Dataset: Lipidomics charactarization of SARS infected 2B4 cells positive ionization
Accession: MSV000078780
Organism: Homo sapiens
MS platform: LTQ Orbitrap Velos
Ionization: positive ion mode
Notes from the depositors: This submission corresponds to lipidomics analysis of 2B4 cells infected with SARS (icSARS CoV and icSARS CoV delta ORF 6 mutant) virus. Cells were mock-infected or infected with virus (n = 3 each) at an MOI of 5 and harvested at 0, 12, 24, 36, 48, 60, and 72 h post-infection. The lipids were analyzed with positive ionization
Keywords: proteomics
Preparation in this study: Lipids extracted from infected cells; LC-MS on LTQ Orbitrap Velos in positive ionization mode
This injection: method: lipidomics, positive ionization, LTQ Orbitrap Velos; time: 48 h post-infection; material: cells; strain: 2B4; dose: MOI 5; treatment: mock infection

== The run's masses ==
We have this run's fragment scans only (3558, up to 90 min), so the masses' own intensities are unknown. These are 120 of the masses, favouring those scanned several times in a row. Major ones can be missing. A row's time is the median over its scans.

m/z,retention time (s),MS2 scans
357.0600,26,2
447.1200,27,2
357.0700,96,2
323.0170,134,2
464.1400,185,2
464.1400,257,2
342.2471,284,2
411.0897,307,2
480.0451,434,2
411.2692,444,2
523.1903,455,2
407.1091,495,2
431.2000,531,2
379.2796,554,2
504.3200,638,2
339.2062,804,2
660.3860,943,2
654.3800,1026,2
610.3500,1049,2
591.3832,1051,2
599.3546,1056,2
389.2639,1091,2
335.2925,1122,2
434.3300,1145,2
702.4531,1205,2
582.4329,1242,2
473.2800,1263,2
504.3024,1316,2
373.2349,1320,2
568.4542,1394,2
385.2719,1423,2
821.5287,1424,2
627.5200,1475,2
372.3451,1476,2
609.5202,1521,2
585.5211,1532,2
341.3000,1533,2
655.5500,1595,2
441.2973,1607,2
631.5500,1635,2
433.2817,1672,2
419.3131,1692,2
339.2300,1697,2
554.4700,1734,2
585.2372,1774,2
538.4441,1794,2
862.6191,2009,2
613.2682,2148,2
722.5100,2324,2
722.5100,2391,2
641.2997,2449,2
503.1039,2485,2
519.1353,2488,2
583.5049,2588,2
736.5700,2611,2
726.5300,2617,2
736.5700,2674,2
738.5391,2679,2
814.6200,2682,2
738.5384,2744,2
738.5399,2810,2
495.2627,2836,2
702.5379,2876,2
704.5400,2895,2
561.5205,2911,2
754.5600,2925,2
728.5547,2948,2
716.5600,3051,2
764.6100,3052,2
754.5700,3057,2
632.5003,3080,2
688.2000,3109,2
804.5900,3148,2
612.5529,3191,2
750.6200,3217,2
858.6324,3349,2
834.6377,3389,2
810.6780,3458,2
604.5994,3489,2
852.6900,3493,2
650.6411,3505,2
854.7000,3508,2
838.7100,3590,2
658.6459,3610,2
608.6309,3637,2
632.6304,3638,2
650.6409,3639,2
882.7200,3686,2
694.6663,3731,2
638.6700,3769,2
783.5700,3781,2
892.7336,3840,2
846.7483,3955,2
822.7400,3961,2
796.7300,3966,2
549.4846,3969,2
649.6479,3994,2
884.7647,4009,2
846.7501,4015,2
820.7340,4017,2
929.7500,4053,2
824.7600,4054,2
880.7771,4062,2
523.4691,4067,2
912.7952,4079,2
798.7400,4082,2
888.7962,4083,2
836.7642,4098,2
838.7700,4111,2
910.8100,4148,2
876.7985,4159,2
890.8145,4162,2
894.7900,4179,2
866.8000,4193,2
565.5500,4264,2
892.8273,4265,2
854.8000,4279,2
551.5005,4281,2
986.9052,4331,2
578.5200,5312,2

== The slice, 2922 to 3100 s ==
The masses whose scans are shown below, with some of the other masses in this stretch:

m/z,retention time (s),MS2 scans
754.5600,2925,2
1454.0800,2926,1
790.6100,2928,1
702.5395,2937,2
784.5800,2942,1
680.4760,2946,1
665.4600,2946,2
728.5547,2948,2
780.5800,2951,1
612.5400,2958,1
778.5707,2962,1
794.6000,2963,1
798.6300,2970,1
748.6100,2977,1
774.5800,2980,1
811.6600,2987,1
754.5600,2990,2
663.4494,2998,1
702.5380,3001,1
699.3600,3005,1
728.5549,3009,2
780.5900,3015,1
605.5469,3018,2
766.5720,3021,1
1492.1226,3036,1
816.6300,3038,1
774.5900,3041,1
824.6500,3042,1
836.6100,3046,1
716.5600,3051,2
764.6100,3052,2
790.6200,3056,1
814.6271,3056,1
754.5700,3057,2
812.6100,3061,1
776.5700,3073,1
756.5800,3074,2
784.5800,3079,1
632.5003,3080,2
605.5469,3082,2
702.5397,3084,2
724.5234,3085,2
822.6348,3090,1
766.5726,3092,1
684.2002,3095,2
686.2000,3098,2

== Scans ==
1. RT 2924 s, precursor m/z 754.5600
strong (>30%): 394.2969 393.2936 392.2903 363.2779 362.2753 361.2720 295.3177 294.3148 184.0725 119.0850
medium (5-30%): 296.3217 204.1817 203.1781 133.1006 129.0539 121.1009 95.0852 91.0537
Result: Small ions: 133.1006 C10H13+, 129.0539 C6H9O3+, 121.1009 C9H13+, 119.0850 C9H11+, 95.0852 C7H11+, 91.0537 C7H7+. Commonly read as 91.0537 (benzyl or tropylium), though other structures fit. No formula scored well. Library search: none.

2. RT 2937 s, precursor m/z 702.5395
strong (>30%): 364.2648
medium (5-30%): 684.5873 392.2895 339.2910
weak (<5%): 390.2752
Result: Ion formula probably C39H77NO7P+.

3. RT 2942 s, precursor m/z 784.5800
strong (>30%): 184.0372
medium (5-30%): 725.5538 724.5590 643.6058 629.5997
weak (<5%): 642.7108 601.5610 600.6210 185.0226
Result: Ion formula probably C44H83NO8P+.

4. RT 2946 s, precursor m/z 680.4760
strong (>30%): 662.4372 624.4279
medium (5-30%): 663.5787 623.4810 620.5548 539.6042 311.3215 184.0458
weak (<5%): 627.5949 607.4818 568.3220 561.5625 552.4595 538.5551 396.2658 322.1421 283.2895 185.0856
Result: Ion formula probably C42H67NO4P+. This ion alone may not settle the call.
Annotated peaks:
396.2658 = C22H39NO3P+

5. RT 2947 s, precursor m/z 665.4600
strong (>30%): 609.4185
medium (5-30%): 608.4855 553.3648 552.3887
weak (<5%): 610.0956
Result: Ion formula probably C42H64O4P+. The selected precursor is its M+2 isotope peak.

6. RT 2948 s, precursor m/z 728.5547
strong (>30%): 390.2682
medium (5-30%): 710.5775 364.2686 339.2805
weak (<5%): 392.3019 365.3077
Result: Ion formula probably C41H79NO7P+.

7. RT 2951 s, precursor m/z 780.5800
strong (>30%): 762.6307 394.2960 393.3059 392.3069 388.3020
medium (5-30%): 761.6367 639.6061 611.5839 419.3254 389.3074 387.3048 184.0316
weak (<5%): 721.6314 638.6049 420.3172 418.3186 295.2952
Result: Ion formula probably C45H81NO7P+. The selected precursor is its M+2 isotope peak.

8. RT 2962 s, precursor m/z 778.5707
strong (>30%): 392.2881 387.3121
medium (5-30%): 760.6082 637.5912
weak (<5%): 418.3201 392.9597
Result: Ion formula probably C45H81NO7P+. A better scan would help confirm this. Much of the strong signal is not assigned to this ion.

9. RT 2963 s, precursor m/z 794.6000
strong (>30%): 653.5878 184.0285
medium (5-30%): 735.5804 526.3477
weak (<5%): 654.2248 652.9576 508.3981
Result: Ion formula probably C46H85NO7P+. A better scan would help confirm this.
Annotated peaks:
184.0285 = C8H9O3P+•

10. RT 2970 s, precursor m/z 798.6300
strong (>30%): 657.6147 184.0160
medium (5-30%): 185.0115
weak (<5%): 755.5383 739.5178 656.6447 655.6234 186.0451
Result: Ion formula probably C46H89NO7P+. A better scan would help confirm this.

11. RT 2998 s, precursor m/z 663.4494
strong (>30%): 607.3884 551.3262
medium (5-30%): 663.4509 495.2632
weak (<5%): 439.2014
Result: Tentatively Tris(2,4-di-tert-butylphenyl)phosphate, CC(C)(C)c1ccc(OP(=O)(Oc2ccc(C(C)(C)C)cc2C(C)(C)C)Oc2ccc(C(C)(C)C)cc2C(C)(C)C)c(C(C)(C)C)c1 (C42H63O4P, [M+H]+).
Structure candidates for C42H63O4P [M+H]+, most likely first:
Tris(2,4-di-tert-butylphenyl)phosphate, CC(C)(C)c1ccc(OP(=O)(Oc2ccc(C(C)(C)C)cc2C(C)(C)C)Oc2ccc(C(C)(C)C)cc2C(C)(C)C)c(C(C)(C)C)c1 (50%)
none of these (50%)
Annotated peaks:
663.4509 = C42H64O4P+ (precursor)
607.3884 = C38H56O4P+ loss of C4H8
551.3262 = C34H48O4P+
495.2632 = C30H40O4P+

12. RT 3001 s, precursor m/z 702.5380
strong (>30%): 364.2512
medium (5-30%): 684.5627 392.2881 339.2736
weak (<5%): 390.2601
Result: Ion formula C39H77NO7P+; adduct and structure open. Likely class: Glycerophospholipids. A better scan would help confirm this.

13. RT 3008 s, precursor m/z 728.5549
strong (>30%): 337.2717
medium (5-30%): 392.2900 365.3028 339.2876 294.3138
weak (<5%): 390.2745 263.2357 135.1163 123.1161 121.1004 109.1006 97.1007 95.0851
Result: Ion formula C41H79NO7P+; adduct and structure open.
Annotated peaks:
392.2900 = C20H43NO4P+
365.3028 = C23H41O3+
339.2876 = C21H39O3+
337.2717 = C21H37O3+
294.3138 = C20H40N+
95.0851 = C7H11+

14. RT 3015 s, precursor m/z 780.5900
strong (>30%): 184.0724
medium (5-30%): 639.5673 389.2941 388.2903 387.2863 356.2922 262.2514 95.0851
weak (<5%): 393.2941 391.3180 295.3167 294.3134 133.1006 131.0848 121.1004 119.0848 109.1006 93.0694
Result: Ion formula probably C45H83NO7P+.
Annotated peaks:
639.5673 = C43H75O3+
391.3180 = C25H43O3+
387.2863 = C25H39O3+
356.2922 = C24H38NO+
262.2514 = C18H32N+
184.0724 = C5H15NO4P+
133.1006 = C10H13+
119.0848 = C9H11+
95.0851 = C7H11+
93.0694 = C7H9+

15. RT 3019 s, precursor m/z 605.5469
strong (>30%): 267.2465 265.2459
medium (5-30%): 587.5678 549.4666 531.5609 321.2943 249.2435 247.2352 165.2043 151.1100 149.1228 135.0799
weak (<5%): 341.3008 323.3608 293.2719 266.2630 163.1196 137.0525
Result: Ion formula probably C39H73O4+.

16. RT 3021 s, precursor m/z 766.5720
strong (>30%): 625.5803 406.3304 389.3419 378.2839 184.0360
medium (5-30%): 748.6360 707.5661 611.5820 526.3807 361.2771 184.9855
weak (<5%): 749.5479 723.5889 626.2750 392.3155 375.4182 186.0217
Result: Ion formula probably C44H81NO7P+. A better scan would help confirm this.
Annotated peaks:
406.3304 = C25H44NO3+
392.3155 = C24H42NO3+
184.0360 = C4H11NO5P+

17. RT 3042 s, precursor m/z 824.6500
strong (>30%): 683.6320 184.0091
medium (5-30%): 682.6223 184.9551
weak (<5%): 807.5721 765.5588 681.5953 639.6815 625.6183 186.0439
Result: Ion formula probably C48H91NO7P+. A better scan would help confirm this.

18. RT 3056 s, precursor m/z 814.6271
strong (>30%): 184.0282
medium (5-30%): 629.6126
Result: Ion formula probably C46H89NO8P+.
Annotated peaks:
184.0282 = C8H9O3P+•

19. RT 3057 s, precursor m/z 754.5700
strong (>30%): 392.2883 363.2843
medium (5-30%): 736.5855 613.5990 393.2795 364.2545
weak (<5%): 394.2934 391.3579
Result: Ion formula C43H81NO7P+; adduct and structure open.

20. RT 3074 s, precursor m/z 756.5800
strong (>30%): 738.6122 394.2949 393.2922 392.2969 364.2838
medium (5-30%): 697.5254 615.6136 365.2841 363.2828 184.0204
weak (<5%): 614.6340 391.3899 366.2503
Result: Ion formula probably C43H81NO7P+. The selected precursor is its M+2 isotope peak.

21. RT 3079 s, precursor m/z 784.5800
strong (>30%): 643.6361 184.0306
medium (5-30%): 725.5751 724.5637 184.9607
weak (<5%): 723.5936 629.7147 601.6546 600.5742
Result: Ion formula probably C44H83NO8P+. A better scan would help confirm this.

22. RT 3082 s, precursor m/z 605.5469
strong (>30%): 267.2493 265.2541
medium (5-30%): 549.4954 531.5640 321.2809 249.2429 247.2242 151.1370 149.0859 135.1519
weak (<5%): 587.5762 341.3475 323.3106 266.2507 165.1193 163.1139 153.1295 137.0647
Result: Ion formula probably C39H73O4+.

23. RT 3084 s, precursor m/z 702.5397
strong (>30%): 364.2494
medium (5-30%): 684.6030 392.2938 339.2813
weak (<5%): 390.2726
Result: Ion formula C39H77NO7P+; adduct and structure open.

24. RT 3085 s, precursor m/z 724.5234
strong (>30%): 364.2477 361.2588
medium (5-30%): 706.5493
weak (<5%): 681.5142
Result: Ion formula C41H75NO7P+; adduct and structure open. Likely class: Glycerophospholipids. A better scan would help confirm this.
Annotated peaks:
364.2477 = C21H34NO4+
361.2588 = C22H35NO3+•

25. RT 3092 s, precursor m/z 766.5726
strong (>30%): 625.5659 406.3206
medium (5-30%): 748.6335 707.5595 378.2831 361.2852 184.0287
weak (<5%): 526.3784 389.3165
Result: Ion formula probably C44H81NO7P+. A better scan would help confirm this.
Annotated peaks:
625.5659 = C39H78O3P+
361.2852 = C20H42O3P+

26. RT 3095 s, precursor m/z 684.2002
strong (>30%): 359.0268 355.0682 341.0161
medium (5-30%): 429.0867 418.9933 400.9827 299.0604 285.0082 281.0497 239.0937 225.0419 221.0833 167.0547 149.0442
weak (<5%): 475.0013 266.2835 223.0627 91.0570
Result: Reads as siloxane background ion.

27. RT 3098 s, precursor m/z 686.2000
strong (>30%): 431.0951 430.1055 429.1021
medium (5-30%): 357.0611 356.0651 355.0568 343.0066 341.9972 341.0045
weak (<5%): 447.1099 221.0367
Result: Reads as siloxane background ion. A better scan would help confirm this.

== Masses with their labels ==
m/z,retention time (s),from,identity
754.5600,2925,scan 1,unknown
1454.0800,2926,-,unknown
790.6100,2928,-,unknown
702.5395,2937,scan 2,tentatively C39H77NO7P+
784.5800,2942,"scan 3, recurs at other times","tentatively C44H83NO8P+ (perhaps background, or a peak's tail)"
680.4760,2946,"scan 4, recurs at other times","tentatively C42H67NO4P+ (perhaps background, or a peak's tail)"
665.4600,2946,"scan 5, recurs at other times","perhaps an isotope peak of C42H64O4P+ (perhaps background, or a peak's tail)"
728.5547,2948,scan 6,tentatively C41H79NO7P+
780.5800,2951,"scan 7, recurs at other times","perhaps an isotope peak of C45H81NO7P+ (perhaps background, or a peak's tail)"
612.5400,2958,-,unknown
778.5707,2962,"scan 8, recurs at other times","tentatively C45H81NO7P+ (the spectrum may be mixed) (perhaps background, or a peak's tail)"
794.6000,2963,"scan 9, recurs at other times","tentatively C46H85NO7P+ (perhaps background, or a peak's tail)"
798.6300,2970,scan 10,tentatively C46H89NO7P+
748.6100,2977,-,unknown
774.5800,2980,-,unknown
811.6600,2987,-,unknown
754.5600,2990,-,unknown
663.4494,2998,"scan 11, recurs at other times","tentatively Tris(2,4-di-tert-butylphenyl)phosphate, C42H63O4P [M+H]+, usually a lab contaminant (perhaps background, or a peak's tail)"
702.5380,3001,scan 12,probably C39H77NO7P+
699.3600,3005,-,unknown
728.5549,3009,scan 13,C41H79NO7P+
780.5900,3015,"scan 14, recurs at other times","tentatively C45H83NO7P+ (perhaps background, or a peak's tail)"
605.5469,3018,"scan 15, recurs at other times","tentatively C39H73O4+ (perhaps background, or a peak's tail)"
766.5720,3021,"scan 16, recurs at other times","tentatively C44H81NO7P+ (perhaps background, or a peak's tail)"
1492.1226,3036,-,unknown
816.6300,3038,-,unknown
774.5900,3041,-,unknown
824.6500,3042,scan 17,tentatively C48H91NO7P+
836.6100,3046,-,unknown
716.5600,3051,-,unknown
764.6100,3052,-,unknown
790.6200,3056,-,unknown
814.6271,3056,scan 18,tentatively C46H89NO8P+
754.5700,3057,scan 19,probably C43H81NO7P+
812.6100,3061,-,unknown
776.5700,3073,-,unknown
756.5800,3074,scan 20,perhaps an isotope peak of C43H81NO7P+
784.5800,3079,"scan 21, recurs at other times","tentatively C44H83NO8P+ (perhaps background, or a peak's tail)"
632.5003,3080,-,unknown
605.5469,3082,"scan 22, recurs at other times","tentatively C39H73O4+ (perhaps background, or a peak's tail)"
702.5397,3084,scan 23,probably C39H77NO7P+
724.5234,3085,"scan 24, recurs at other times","probably C41H75NO7P+ (perhaps background, or a peak's tail)"
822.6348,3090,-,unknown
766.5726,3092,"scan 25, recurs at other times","tentatively C44H81NO7P+ (perhaps background, or a peak's tail)"
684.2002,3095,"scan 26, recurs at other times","probably a siloxane background ion (perhaps background, or a peak's tail)"
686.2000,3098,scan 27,probably a siloxane background ion